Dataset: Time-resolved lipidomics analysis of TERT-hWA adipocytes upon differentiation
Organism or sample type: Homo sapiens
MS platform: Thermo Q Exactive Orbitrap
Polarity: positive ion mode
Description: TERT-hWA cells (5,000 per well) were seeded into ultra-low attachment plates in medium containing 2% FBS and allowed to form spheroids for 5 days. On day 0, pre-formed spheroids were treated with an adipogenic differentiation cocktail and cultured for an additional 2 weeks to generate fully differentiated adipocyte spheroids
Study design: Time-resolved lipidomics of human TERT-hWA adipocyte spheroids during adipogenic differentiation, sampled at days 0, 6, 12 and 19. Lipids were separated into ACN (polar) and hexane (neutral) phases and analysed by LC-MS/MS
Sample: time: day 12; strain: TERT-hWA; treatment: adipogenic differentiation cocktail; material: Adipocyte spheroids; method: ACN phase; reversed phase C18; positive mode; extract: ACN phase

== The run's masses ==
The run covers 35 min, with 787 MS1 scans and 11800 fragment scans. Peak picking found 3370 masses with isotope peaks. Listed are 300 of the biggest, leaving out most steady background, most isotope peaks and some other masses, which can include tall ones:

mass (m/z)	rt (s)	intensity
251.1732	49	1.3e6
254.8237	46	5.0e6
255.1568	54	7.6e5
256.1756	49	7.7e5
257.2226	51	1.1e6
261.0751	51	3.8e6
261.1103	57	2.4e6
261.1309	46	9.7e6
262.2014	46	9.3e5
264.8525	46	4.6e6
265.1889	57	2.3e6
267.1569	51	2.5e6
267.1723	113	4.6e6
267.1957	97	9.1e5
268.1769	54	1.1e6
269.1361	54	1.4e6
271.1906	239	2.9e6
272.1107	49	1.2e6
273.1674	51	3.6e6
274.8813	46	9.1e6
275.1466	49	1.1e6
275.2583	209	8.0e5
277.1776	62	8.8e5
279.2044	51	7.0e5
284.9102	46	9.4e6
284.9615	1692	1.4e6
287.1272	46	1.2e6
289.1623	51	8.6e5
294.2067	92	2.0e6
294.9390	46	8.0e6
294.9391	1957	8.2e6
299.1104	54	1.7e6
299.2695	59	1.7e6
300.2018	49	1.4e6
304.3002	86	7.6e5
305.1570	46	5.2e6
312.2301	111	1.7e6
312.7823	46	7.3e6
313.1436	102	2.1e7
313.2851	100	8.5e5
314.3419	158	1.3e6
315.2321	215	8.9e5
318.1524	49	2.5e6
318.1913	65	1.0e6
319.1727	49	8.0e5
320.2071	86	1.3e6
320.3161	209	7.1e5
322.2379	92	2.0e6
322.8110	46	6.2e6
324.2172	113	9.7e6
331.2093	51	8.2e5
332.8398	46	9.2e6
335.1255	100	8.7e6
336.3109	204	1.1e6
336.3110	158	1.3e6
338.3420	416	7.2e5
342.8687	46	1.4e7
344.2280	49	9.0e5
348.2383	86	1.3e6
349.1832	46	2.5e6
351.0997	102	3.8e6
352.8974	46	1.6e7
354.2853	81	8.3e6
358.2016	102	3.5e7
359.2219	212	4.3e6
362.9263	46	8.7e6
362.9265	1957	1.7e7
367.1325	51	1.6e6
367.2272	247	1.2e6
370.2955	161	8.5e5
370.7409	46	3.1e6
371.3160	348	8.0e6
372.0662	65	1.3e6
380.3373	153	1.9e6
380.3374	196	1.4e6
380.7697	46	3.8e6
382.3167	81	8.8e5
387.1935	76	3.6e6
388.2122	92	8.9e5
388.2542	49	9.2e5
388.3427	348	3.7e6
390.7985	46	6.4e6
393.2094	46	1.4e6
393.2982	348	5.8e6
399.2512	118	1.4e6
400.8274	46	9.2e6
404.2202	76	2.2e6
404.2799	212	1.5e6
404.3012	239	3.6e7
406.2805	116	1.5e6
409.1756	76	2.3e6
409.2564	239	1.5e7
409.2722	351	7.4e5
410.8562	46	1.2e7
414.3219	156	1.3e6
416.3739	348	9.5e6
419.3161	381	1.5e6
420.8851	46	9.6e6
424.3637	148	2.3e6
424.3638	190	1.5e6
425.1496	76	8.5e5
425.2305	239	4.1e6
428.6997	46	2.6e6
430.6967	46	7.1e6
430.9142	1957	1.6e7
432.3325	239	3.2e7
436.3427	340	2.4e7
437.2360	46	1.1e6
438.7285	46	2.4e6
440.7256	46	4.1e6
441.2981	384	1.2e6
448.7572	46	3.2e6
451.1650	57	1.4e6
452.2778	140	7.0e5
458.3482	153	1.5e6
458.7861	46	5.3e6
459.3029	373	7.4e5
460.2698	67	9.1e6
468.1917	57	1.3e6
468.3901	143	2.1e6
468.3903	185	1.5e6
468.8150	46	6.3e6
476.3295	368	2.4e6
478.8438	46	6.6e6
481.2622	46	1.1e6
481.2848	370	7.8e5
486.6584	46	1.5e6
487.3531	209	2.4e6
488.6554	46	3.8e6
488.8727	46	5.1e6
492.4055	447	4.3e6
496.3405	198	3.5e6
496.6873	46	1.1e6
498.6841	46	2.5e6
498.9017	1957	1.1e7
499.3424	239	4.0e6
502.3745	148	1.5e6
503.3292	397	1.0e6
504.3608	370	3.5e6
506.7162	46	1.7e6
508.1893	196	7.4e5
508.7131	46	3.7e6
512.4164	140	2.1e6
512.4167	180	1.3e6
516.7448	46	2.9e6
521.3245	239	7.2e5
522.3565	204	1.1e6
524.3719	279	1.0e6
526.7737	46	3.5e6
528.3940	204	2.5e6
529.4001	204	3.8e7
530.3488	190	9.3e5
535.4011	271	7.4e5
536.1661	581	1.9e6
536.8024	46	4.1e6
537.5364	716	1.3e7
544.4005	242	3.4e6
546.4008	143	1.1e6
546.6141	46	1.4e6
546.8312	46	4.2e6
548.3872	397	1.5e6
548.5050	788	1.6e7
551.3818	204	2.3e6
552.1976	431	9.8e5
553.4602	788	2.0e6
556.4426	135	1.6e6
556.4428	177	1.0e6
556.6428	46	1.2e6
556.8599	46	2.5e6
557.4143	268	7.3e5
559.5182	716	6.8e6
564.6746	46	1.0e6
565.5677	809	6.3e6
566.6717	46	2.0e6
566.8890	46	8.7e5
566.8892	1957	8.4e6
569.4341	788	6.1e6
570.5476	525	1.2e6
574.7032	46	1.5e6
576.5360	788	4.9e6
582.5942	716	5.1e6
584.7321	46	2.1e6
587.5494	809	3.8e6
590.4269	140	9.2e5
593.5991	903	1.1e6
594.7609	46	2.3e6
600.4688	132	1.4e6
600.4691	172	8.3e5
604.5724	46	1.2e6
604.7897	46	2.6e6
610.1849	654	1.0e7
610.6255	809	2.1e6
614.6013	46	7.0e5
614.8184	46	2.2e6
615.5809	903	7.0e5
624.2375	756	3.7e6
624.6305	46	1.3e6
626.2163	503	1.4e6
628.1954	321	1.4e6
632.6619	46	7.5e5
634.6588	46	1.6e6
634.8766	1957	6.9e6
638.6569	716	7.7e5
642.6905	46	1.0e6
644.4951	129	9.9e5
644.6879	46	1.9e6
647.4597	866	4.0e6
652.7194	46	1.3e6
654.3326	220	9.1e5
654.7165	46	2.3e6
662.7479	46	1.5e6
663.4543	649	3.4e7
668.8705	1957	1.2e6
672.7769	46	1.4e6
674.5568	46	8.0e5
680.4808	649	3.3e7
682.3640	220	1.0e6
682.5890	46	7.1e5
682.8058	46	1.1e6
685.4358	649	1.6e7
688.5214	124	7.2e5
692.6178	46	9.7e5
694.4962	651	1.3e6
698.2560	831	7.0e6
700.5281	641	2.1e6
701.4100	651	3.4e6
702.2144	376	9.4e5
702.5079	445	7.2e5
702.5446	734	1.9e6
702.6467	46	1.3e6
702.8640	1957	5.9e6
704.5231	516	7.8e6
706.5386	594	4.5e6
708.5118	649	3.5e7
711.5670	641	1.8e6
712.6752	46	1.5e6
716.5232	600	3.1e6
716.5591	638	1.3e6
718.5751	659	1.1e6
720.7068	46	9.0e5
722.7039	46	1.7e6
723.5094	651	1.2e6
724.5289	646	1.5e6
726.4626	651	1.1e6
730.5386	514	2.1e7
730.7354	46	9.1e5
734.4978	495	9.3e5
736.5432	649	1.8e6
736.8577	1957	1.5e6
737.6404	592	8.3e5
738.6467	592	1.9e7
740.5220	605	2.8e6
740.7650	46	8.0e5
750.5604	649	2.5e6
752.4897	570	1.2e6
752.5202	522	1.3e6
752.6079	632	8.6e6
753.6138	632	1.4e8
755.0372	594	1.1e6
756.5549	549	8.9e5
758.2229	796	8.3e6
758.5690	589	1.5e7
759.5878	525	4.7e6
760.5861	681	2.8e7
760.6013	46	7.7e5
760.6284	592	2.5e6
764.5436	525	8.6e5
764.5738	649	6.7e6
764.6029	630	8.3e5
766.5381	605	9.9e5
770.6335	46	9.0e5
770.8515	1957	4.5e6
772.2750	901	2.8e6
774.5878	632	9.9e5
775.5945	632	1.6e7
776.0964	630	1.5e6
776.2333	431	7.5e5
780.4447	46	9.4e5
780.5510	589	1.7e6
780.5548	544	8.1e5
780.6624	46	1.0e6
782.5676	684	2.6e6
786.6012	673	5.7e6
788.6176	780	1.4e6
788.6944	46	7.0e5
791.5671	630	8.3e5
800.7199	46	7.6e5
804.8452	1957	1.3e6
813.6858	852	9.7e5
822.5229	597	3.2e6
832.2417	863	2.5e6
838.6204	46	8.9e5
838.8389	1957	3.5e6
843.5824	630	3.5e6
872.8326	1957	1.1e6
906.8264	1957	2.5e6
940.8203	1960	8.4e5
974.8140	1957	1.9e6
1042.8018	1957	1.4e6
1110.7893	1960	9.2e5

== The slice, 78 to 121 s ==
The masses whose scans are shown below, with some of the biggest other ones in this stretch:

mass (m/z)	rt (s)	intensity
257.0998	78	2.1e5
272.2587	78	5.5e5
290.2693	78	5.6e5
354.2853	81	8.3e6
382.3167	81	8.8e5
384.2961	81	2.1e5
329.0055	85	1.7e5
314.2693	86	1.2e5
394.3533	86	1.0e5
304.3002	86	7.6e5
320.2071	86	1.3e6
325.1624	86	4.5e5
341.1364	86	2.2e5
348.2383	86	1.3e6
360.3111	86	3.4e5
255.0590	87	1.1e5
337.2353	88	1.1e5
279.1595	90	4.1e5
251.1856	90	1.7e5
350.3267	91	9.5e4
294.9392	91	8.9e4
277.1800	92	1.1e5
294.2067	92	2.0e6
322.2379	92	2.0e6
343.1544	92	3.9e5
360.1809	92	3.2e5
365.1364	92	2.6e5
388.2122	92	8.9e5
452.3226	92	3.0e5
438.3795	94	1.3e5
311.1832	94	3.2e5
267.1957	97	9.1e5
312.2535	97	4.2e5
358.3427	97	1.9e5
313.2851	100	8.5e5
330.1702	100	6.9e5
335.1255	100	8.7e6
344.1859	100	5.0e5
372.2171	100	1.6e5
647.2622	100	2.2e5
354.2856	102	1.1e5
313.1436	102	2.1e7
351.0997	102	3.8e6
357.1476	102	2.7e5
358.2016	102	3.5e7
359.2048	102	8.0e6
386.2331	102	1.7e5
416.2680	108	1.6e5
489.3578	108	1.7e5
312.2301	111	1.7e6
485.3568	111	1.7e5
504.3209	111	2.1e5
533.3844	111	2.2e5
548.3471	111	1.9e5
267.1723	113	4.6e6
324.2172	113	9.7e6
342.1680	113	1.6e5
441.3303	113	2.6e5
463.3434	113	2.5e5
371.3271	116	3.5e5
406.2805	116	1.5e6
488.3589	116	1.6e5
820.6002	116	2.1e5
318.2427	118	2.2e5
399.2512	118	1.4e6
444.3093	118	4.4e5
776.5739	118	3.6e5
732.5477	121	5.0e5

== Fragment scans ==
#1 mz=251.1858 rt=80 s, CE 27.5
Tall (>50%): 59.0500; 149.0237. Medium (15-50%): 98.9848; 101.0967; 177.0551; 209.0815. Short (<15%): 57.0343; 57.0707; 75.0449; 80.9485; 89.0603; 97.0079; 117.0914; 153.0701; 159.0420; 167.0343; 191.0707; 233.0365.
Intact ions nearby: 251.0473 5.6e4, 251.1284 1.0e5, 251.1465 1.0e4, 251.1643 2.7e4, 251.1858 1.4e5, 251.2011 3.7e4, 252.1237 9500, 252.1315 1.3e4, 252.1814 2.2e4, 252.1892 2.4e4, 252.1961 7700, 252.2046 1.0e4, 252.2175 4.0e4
Tentative composition C12H27O5+. This scan alone may not settle the call. The spectrum may be mixed.

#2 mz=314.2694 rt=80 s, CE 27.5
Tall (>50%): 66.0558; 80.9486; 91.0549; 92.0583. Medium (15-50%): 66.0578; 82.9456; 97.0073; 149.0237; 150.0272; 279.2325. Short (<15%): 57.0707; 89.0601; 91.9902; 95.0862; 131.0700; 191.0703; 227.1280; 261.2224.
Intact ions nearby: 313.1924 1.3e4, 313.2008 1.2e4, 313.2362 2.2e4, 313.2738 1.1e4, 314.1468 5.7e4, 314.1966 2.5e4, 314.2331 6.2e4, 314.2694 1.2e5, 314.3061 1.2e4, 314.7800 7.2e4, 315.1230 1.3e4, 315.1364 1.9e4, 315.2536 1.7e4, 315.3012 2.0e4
A weak lead: FA 18:2;O, C18H32O3, [M+NH4]+. The spectrum may be mixed.

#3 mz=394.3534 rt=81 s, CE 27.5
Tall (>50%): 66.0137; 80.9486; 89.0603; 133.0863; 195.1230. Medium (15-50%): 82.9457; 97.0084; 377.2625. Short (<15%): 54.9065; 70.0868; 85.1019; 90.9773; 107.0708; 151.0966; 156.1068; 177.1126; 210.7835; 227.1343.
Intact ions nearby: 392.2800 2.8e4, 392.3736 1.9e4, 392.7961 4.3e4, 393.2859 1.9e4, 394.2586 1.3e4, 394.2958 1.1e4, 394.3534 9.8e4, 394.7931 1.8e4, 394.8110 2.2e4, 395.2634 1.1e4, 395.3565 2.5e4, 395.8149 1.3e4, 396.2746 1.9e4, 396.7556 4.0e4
Ion formula C21H48NO5+; adduct and structure open. This scan alone may not settle the call. Much of the strong signal is not assigned to this ion.

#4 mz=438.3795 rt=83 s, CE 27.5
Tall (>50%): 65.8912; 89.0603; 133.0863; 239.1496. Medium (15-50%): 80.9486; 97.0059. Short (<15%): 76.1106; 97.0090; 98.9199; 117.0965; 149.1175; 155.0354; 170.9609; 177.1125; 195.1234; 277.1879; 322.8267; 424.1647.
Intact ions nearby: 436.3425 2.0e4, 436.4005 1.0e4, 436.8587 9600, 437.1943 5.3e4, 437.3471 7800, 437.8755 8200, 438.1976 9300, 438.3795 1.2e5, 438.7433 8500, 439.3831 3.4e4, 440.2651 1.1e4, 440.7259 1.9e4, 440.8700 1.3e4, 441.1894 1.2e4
Tentative composition C23H52NO6+. Confidence 0.51.
Peaks: 149.1175 C7H17O3+ | 195.1234 C8H19O5+ | 239.1496 C10H23O6+
Chance of each structure for C23H48O6 [M+NH4]+: 2-[2-[2-[2-(2-tridecoxyethoxy)ethoxy]ethoxy]ethoxy]ethanol, CCCCCCCCCCCCCOCCOCCOCCOCCOCCO, p=16% | other, p=84%

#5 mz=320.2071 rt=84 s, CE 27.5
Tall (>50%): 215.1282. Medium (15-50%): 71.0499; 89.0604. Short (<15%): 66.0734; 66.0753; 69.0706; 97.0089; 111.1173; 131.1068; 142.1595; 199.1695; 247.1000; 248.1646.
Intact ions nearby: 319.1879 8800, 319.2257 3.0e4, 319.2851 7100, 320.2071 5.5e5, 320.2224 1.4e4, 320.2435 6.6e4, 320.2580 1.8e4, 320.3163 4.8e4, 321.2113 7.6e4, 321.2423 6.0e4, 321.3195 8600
[M+NH4]+ of C15H26O6, probably Tributyrin (C4:0), CCCC(=O)OCC(COC(=O)CCC)OC(=O)CCC. Confidence 0.80.
Peaks: 71.0499 C4H7O+ | 89.0604 C4H9O2+ | 111.1173 C8H15+ | 215.1282 C11H19O4+
Chance of each structure for C15H26O6 [M+NH4]+: Tributyrin (C4:0), CCCC(=O)OCC(COC(=O)CCC)OC(=O)CCC, p=80% | 2,3-bis(2-methylpropanoyloxy)propyl 2-methylpropanoate, CC(C)C(=O)OCC(COC(=O)C(C)C)OC(=O)C(C)C, p=4% | other, p=16%

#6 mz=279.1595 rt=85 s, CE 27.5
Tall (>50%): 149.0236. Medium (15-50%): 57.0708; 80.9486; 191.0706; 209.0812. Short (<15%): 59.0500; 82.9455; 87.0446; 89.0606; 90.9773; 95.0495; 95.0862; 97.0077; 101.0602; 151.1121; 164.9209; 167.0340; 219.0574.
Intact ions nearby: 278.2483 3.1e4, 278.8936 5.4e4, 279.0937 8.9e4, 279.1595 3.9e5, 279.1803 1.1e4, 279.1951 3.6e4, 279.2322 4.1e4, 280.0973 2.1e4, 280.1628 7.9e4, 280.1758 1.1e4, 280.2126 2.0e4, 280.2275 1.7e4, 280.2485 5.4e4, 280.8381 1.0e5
Likely formula C16H22O4 ([M+H]+, ion C16H23O4+). Confidence 0.95. Class: Benzene and substituted derivatives.
Peaks: 57.0708 C4H9+ | 149.0236 C8H5O3+ | 167.0340 C8H7O4+ | 191.0706 C11H11O3+ (C5H12O lost) | 209.0812 C11H13O4+ (C5H10 lost)
Chance of each structure for C16H22O4 [M+H]+: 2-O-pentan-2-yl 1-O-propyl benzene-1,2-dicarboxylate, CCCOC(=O)c1ccccc1C(=O)OC(C)CCC, p=6% | Dibutyl phthalate, CCCCOC(=O)c1ccccc1C(=O)OCCCC, p=4% | Diisobutyl phthalate, CC(C)COC(=O)c1ccccc1C(=O)OCC(C)C, p=3% | other, p=87%

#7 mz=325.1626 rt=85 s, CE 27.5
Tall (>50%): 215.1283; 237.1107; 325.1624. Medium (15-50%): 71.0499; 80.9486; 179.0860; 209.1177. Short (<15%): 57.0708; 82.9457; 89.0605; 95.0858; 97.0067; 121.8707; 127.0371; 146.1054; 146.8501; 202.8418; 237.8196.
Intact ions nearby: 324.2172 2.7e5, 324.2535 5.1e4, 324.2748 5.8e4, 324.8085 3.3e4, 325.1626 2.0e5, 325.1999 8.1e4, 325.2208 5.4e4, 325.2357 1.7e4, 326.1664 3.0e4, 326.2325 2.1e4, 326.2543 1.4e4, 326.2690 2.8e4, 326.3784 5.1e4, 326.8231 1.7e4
Elutes with scan 5, and the two masses fit one molecule, C15H26O6, as [M+NH4]+ there and [M+Na]+ here. [M+Na]+ of C15H26O6, probably Tributyrin (C4:0), CCCC(=O)OCC(COC(=O)CCC)OC(=O)CCC. Confidence 0.83. Class: Glycerolipids. The spectrum may be mixed.
Peaks: 57.0708 C4H9+ | 71.0499 C4H7O+ | 89.0605 C4H9O2+ | 95.0858 C7H11+ | 127.0371 C4H8NaO3+ | 209.1177 C12H17O3+ | 215.1283 C11H19O4+ | 237.1107 C11H18NaO4+ (C4H8O2 lost) | 325.1624 C15H26NaO6+ precursor
Chance of each structure for C15H26O6 [M+Na]+: Tributyrin (C4:0), CCCC(=O)OCC(COC(=O)CCC)OC(=O)CCC, p=83% | 1,1-di(butanoyloxy)propyl butanoate, CCCC(=O)OC(CC)(OC(=O)CCC)OC(=O)CCC, p=4% | 2,3-bis(2-methylpropanoyloxy)propyl 2-methylpropanoate, CC(C)C(=O)OCC(COC(=O)C(C)C)OC(=O)C(C)C, p=3% | other, p=10%

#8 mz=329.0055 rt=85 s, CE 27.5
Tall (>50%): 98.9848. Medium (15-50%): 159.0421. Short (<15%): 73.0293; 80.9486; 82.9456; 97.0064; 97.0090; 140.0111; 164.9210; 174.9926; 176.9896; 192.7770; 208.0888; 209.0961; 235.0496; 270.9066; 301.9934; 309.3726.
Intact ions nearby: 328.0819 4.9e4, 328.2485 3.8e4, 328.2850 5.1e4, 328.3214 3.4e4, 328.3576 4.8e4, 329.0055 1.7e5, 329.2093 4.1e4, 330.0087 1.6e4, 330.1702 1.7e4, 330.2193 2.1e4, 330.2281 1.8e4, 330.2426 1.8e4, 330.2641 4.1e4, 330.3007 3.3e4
Tentative composition C9H19Cl3O4P+. What was isolated is the M+2 isotope of that ion.

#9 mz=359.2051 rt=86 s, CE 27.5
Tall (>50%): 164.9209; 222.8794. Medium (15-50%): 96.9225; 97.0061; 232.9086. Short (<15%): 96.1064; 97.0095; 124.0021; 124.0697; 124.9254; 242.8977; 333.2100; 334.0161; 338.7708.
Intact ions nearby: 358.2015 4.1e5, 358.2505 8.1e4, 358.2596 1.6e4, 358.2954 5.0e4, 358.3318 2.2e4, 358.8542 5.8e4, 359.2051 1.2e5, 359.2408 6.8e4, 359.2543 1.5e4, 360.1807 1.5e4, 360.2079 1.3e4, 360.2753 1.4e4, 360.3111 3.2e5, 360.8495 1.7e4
Tentative composition C21H28NO4+. What was isolated is the M+1 isotope of that ion. The spectrum may be mixed.

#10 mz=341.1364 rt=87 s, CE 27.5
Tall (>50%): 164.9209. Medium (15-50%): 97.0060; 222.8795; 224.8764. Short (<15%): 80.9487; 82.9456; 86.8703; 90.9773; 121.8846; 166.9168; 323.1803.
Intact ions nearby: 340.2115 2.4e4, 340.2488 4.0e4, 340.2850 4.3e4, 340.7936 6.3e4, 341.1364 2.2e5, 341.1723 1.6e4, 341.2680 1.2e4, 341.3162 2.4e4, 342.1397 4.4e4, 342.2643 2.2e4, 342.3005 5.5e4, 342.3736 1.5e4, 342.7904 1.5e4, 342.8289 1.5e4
Elutes with scan 5, and together they fit one molecule, C15H26O6, as [M+NH4]+ there and [M+K]+ here. So this ion is probably C15H26KO6+.

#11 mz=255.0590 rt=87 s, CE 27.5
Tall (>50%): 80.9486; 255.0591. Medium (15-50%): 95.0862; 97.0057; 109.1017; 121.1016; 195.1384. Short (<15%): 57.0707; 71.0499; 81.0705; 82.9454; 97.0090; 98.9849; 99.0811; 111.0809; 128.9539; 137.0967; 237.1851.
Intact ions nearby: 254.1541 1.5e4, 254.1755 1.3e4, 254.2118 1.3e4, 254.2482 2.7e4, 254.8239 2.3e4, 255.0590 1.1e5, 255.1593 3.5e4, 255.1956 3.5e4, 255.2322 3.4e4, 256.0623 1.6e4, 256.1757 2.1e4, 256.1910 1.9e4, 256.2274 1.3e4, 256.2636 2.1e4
No confident match or formula. The spectrum may be mixed.

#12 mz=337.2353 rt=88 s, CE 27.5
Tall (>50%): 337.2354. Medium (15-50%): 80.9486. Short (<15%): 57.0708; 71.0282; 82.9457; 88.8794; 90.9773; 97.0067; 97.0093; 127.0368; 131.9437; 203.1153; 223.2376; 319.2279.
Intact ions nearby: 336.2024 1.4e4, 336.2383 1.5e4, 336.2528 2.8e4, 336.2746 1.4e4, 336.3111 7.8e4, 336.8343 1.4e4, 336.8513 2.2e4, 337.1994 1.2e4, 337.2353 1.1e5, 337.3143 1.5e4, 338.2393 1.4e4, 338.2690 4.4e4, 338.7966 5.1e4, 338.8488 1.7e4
Tentative composition C18H34NaO4+. This ion alone may not settle the call.

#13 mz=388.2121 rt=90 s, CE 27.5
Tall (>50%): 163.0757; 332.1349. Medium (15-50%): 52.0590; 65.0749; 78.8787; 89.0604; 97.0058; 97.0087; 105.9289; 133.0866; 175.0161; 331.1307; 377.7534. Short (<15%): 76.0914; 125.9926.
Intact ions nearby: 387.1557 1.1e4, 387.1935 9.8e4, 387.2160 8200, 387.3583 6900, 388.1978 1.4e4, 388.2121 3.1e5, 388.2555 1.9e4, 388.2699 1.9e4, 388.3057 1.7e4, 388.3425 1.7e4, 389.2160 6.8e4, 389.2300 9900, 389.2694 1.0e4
Tentative composition C22H30NO5+. This spectrum alone may not be enough to confirm it. Much of the strong signal is not assigned to this ion.

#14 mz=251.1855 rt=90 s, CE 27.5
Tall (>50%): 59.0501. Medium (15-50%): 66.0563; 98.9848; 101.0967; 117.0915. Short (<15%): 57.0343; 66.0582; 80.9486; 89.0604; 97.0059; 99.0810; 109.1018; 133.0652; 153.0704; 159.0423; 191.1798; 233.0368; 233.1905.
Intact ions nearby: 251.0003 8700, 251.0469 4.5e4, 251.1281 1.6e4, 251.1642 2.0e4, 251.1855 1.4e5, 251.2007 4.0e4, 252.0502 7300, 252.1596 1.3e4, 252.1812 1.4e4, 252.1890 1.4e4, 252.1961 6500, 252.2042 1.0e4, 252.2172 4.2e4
Likely formula C12H26O5 ([M+H]+, ion C12H27O5+). Confidence 0.95. Class: Organooxygen compounds.
Peaks: 57.0343 C3H5O+ | 59.0501 C3H7O+ | 89.0604 C4H9O2+ | 99.0810 C6H11O+ | 101.0967 C6H13O+ | 109.1018 C8H13+ | 117.0915 C6H13O2+
Chance of each structure for C12H26O5 [M+H]+: Tetrapropylene glycol, CC(O)COC(C)COC(C)COC(C)CO, p=31% | 1-[2-[2-(2-hydroxypropoxy)propoxy]propoxy]propan-2-ol, CC(O)COCC(C)OCC(C)OCC(C)O, p=6% | 3-[3-[3-(3-hydroxypropoxy)propoxy]propoxy]propan-1-ol, OCCCOCCCOCCCOCCCO, p=5% | CC(O)COC(C)COCC(C)OCC(C)O, p=3% | other, p=55%

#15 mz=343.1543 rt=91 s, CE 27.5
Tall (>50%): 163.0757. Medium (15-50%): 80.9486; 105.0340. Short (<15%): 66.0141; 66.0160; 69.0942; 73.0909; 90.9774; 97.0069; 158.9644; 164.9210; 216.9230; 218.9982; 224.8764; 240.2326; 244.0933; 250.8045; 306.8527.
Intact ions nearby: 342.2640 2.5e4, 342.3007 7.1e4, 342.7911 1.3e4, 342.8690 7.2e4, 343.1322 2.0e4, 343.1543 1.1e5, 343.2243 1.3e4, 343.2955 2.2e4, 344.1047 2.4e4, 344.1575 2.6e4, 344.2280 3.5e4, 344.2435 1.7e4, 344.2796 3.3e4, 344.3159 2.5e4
Formula candidates: C20H23O5+, score 0.67. If C20H23O5+: fragment formulas: 163.0757 C10H11O2+, 105.0340 C7H5O+. The spectrum may be mixed.

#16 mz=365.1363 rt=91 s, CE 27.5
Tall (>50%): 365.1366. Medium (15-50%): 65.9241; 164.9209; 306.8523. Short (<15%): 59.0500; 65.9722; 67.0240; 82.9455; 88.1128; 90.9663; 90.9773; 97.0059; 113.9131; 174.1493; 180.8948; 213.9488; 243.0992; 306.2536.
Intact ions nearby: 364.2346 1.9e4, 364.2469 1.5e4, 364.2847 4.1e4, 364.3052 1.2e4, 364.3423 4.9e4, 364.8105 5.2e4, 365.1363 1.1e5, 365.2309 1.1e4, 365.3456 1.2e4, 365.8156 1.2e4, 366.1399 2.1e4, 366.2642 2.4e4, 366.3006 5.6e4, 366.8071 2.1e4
Ion formula C20H22NaO5+; adduct and structure open. This ion alone may not settle the call. Much of the strong signal is not assigned to this ion. The spectrum may be mixed.

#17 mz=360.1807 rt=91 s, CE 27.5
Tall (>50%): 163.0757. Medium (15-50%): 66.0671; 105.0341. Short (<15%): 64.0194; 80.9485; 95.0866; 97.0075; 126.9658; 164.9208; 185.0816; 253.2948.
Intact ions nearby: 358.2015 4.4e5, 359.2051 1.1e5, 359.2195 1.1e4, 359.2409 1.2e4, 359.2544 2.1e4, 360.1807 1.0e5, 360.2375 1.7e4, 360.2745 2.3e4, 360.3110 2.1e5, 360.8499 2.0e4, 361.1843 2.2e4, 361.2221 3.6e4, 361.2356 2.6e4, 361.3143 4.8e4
Elutes with scan 16, and the two masses fit one molecule, C20H22O5, as [M+Na]+ there and [M+NH4]+ here. That would make the ion C20H26NO5+.
Peaks: 105.0341 C7H5O+ | 163.0757 C10H11O2+

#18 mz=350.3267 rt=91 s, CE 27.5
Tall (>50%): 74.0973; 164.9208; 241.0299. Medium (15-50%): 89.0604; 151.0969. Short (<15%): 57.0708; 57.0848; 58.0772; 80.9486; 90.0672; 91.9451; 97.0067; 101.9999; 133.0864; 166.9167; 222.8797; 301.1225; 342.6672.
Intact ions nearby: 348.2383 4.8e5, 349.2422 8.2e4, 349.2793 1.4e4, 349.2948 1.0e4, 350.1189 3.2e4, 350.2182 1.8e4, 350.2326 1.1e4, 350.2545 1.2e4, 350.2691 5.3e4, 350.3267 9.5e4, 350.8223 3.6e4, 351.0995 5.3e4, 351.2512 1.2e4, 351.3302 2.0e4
Tentative composition C19H44NO4+. Much of the strong signal is not assigned to this ion. The spectrum may be mixed.

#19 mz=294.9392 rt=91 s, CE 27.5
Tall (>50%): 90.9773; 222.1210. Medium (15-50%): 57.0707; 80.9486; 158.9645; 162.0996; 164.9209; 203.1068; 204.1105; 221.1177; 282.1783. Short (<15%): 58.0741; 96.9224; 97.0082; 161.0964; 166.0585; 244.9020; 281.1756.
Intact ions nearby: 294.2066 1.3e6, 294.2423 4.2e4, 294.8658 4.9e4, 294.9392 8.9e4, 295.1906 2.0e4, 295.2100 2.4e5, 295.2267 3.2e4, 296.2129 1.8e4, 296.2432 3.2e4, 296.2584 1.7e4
Reads as salt cluster ion. This scan alone may not settle the call. Confidence 0.78. The spectrum may be mixed.

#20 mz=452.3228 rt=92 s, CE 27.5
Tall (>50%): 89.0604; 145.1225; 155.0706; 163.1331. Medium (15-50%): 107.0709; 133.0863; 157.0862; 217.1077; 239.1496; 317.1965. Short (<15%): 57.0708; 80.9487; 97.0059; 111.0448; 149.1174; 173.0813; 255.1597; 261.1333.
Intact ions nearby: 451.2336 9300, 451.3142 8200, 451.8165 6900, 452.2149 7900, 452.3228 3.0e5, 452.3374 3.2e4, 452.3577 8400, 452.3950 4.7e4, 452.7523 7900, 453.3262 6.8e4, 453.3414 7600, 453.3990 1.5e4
[M+NH4]+ of C22H42O8, probably Bis[2-(2-butoxyethoxy)ethyl] hexandioate, CCCCOCCOCCOC(=O)CCCCC(=O)OCCOCCOCCCC. Confidence 0.71.
Peaks: 57.0708 C4H9+ | 89.0604 C4H9O2+ | 107.0709 C4H11O3+ | 111.0448 C6H7O2+ | 133.0863 C6H13O3+ | 145.1225 C8H17O2+ | 149.1174 C7H17O3+ | 155.0706 C8H11O3+ | 157.0862 C8H13O3+ | 163.1331 C8H19O3+ | 173.0813 C8H13O4+ | 217.1077 C10H17O5+ | 239.1496 C10H23O6+
Chance of each structure for C22H42O8 [M+NH4]+: Bis[2-(2-butoxyethoxy)ethyl] hexandioate, CCCCOCCOCCOC(=O)CCCCC(=O)OCCOCCOCCCC, p=71% | other, p=29%

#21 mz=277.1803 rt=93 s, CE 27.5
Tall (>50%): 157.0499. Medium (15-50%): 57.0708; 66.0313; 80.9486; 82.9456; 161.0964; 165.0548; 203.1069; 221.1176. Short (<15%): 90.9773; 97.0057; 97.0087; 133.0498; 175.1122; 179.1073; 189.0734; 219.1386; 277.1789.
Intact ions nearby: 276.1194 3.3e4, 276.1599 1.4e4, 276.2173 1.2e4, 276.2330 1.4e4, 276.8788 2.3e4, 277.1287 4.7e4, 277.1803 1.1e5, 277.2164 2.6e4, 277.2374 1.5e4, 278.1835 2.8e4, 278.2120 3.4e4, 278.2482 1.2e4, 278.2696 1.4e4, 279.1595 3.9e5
Tentative composition C17H25O3+. The spectrum may be mixed.

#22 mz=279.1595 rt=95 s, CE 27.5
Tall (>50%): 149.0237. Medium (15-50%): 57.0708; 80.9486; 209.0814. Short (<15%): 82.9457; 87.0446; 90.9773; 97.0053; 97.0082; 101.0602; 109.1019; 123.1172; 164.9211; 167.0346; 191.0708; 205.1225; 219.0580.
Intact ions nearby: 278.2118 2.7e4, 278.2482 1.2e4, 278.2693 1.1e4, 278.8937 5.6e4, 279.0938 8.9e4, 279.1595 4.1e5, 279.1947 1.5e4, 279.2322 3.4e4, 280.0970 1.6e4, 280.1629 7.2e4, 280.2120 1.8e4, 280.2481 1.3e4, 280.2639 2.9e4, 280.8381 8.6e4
Likely formula C16H22O4 ([M+H]+, ion C16H23O4+). Confidence 0.95. Class: Benzene and substituted derivatives.
Peaks: 57.0708 C4H9+ | 149.0237 C8H5O3+ | 167.0346 C8H7O4+ | 191.0708 C11H11O3+ (C5H12O lost) | 209.0814 C11H13O4+ (C5H10 lost)
Chance of each structure for C16H22O4 [M+H]+: 2-O-pentan-2-yl 1-O-propyl benzene-1,2-dicarboxylate, CCCOC(=O)c1ccccc1C(=O)OC(C)CCC, p=6% | Dibutyl phthalate, CCCCOC(=O)c1ccccc1C(=O)OCCCC, p=4% | Diisobutyl phthalate, CC(C)COC(=O)c1ccccc1C(=O)OCC(C)C, p=3% | other, p=87%

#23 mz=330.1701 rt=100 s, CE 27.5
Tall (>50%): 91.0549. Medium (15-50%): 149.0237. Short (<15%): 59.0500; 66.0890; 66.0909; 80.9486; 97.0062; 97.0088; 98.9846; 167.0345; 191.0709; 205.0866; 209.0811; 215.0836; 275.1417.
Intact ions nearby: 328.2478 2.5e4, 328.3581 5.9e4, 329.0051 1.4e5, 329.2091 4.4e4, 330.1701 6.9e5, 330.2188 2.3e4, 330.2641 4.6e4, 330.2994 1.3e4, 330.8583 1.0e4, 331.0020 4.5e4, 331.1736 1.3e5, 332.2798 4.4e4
Ion formula C19H24NO4+; adduct and structure open. Confidence 0.99. Class: Benzene and substituted derivatives.
Peaks: 91.0549 C7H7+ | 149.0237 C8H5O3+ | 209.0811 C11H13O4+

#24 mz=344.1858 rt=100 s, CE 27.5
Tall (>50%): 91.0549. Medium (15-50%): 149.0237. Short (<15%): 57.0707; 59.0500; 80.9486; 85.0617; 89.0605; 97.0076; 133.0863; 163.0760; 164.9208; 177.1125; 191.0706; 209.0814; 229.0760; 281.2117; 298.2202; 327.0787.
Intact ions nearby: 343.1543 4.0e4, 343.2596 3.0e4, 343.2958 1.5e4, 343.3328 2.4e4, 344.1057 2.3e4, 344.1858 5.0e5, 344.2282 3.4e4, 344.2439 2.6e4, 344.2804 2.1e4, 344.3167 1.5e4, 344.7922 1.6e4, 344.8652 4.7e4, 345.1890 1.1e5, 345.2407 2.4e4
Likely formula C20H22O4 ([M+NH4]+, ion C20H26NO4+). Confidence 0.92. Class: Benzene and substituted derivatives.
Peaks: 91.0549 C7H7+ | 149.0237 C8H5O3+ | 191.0706 C11H11O3+ | 209.0814 C11H13O4+
Chance of each structure for C20H22O4 [M+NH4]+: 3-O-(1-phenylpropyl) 1-O-propyl benzene-1,3-dicarboxylate, CCCOC(=O)c1cccc(C(=O)OC(CC)c2ccccc2)c1, p=5% | bis(1-phenylpropyl), CCC(OC(=O)C(=O)OC(CC)c1ccccc1)c1ccccc1, p=4% | CCCOC(=O)c1ccccc1C(=O)OC(CC)c1ccccc1 (in silico), p=3% | other, p=88%

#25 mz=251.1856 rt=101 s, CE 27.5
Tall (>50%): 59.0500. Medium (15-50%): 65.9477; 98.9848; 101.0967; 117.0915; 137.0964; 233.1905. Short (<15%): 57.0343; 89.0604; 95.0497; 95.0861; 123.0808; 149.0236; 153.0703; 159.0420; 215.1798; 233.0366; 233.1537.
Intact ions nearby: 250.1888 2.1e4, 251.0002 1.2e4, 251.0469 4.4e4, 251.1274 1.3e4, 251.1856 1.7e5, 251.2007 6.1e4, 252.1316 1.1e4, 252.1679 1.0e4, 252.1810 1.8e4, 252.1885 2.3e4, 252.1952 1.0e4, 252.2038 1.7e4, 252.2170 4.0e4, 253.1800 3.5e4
Likely formula C12H26O5 ([M+H]+, ion C12H27O5+). Confidence 0.94.
Peaks: 57.0343 C3H5O+ | 59.0500 C3H7O+ | 89.0604 C4H9O2+ | 95.0497 C6H7O+ | 95.0861 C7H11+ | 101.0967 C6H13O+ | 117.0915 C6H13O2+ | 123.0808 C8H11O+ | 137.0964 C9H13O+
Chance of each structure for C12H26O5 [M+H]+: Tetrapropylene glycol, CC(O)COC(C)COC(C)COC(C)CO, p=31% | 1-[2-[2-(2-hydroxypropoxy)propoxy]propoxy]propan-2-ol, CC(O)COCC(C)OCC(C)OCC(C)O, p=6% | 3-[3-[3-(3-hydroxypropoxy)propoxy]propoxy]propan-1-ol, OCCCOCCCOCCCOCCCO, p=5% | CC(O)COC(C)COCC(C)OCC(C)O, p=3% | other, p=55%

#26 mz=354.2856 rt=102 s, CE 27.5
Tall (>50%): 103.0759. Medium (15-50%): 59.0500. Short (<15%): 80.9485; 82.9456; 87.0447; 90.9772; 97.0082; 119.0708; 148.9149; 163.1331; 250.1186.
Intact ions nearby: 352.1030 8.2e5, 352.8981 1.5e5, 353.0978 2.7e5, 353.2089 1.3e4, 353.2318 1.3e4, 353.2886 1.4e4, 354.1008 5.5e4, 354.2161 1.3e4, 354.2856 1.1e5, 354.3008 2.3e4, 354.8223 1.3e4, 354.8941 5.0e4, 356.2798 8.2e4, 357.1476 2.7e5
Tentatively CCCCOCCOCCOCOCCOCCOCCCC (C17H36O6, [M+NH4]+). Confidence 0.60.
Peaks: 59.0500 C3H7O+ | 87.0447 C4H7O2+ | 103.0759 C5H11O2+ | 163.1331 C8H19O3+
Chance of each structure for C17H36O6 [M+NH4]+: CCCCOCCOCCOCOCCOCCOCCCC, p=60% | other, p=40%

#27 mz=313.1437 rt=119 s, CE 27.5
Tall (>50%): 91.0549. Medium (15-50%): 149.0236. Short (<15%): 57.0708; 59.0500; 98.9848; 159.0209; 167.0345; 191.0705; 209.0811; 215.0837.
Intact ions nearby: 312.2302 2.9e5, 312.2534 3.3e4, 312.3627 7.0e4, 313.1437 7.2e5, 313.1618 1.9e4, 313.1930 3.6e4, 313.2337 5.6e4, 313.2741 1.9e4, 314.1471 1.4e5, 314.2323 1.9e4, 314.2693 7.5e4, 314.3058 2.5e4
This mass peaks at the same time as that of scan 23, and together they fit one molecule, C19H20O4, as [M+NH4]+ there and [M+H]+ here. Likely Benzyl butyl phthalate, CCCCOC(=O)c1ccccc1C(=O)OCc1ccccc1 or a close isomer (C19H20O4, [M+H]+). Confidence 0.83. Class: Benzene and substituted derivatives.
Peaks: 91.0549 C7H7+ | 149.0236 C8H5O3+ | 191.0705 C11H11O3+ | 209.0811 C11H13O4+

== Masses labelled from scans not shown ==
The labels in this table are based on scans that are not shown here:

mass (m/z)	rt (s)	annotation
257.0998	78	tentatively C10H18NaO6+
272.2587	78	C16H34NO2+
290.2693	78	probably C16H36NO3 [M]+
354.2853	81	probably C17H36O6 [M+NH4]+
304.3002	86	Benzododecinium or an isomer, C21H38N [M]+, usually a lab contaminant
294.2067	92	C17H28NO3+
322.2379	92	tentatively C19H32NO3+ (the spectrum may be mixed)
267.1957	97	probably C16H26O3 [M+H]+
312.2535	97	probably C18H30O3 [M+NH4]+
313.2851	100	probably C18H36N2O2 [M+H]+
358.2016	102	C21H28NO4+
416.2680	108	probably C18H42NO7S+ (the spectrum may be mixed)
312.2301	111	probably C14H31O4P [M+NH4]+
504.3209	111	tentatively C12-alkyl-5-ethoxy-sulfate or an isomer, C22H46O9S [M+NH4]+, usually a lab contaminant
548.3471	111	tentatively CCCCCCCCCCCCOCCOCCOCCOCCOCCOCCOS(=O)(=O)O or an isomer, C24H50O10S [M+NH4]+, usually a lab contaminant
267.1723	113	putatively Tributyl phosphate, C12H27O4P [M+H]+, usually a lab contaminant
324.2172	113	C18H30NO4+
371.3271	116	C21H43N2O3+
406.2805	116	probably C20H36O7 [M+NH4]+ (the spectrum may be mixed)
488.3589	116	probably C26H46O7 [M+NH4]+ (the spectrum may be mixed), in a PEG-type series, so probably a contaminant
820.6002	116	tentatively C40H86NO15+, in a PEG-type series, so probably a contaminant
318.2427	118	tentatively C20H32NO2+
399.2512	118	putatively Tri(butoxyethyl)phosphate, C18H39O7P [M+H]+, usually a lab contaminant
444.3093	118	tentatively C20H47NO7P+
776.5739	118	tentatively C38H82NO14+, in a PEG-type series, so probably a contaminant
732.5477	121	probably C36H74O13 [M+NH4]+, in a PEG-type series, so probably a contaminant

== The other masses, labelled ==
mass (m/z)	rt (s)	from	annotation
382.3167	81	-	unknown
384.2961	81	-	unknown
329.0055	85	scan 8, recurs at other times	perhaps an isotope peak of C9H19Cl3O4P+ (perhaps background, or a peak's tail)
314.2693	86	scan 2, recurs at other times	tentatively FA 18:2;O, C18H32O3 [M+NH4]+ (the spectrum may be mixed) (perhaps background, or a peak's tail)
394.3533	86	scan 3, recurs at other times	probably C21H48NO5+ (the spectrum may be mixed) (perhaps background, or a peak's tail)
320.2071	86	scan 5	likely Tributyrin (C4:0), C15H26O6 [M+NH4]+
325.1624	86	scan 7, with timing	probably [M+Na]+ of the molecule that gives 320.2071 (likely Tributyrin (C4:0))
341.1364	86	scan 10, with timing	probably [M+K]+ of the molecule that gives 320.2071 (likely Tributyrin (C4:0))
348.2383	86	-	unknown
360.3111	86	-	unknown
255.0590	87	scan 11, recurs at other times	unknown (perhaps background, or a peak's tail)
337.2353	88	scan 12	tentatively C18H34NaO4+
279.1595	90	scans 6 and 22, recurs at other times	probably C16H22O4 [M+H]+ (perhaps background, or a peak's tail)
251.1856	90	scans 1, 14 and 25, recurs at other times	probably C12H26O5 [M+H]+ (perhaps background, or a peak's tail)
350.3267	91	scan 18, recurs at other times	tentatively C19H44NO4+ (the spectrum may be mixed) (perhaps background, or a peak's tail)
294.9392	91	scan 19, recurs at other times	probably a salt cluster ion (perhaps background, or a peak's tail)
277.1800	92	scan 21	tentatively C17H25O3+ (the spectrum may be mixed)
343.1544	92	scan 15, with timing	probably [M+H]+ of the molecule that gives 360.1809 (tentatively C20H22O5)
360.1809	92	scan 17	tentatively C20H26NO5+ (the spectrum may be mixed), which with 343.1544 and 365.1364 fits [M+NH4]+ of C20H22O5
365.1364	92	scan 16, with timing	probably [M+Na]+ of the molecule that gives 360.1809 (tentatively C20H22O5)
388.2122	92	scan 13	tentatively C22H30NO5+ (the spectrum may be mixed)
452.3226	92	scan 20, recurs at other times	likely Bis[2-(2-butoxyethoxy)ethyl] hexandioate, C22H42O8 [M+NH4]+, usually a lab contaminant (perhaps background, or a peak's tail)
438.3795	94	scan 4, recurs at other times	tentatively C23H52NO6+ (perhaps background, or a peak's tail)
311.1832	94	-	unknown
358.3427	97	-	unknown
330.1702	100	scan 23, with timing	probably [M+NH4]+ of the molecule that gives 313.1436 (likely Benzyl butyl phthalate or an isomer), usually a lab contaminant
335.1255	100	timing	probably [M+Na]+ of the molecule that gives 313.1436 (likely Benzyl butyl phthalate or an isomer), usually a lab contaminant
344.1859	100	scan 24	probably C20H22O4 [M+NH4]+
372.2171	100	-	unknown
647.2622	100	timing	probably [2M+Na]+ of the molecule that gives 313.1436 (likely Benzyl butyl phthalate or an isomer), usually a lab contaminant
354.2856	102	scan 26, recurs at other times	tentatively CCCCOCCOCCOCOCCOCCOCCCC, C17H36O6 [M+NH4]+, usually a lab contaminant (perhaps background, or a peak's tail)
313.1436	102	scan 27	likely Benzyl butyl phthalate or an isomer, C19H20O4 [M+H]+, usually a lab contaminant
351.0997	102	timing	probably [M+K]+ of the molecule that gives 313.1436 (likely Benzyl butyl phthalate or an isomer), usually a lab contaminant
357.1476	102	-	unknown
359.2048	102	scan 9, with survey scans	probably an isotope peak of 358.2016
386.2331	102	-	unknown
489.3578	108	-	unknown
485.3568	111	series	probably an ethoxylated polymer, in a series 44.026 Da apart in neutral mass
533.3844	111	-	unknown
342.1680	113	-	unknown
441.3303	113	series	probably an ethoxylated polymer, in a series 44.026 Da apart in neutral mass
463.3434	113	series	probably an ethoxylated polymer, in a series 44.026 Da apart in neutral mass

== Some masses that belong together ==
- At 86 s, 3 masses probably come from one molecule, likely Tributyrin (C4:0) (C15H26O6): 320.2071 [M+NH4]+, 325.1624 [M+Na]+ and 341.1364 [M+K]+.
- At 92 s, 3 masses probably come from one molecule, C20H22O5: 360.1809 [M+NH4]+, 343.1544 [M+H]+ and 365.1364 [M+Na]+.
- At 102 s, 5 masses probably come from one molecule, likely Benzyl butyl phthalate or an isomer (C19H20O4), usually a lab contaminant: 313.1436 [M+H]+, 335.1255 [M+Na]+, 330.1702 [M+NH4]+, 351.0997 [M+K]+ and 647.2622 [2M+Na]+.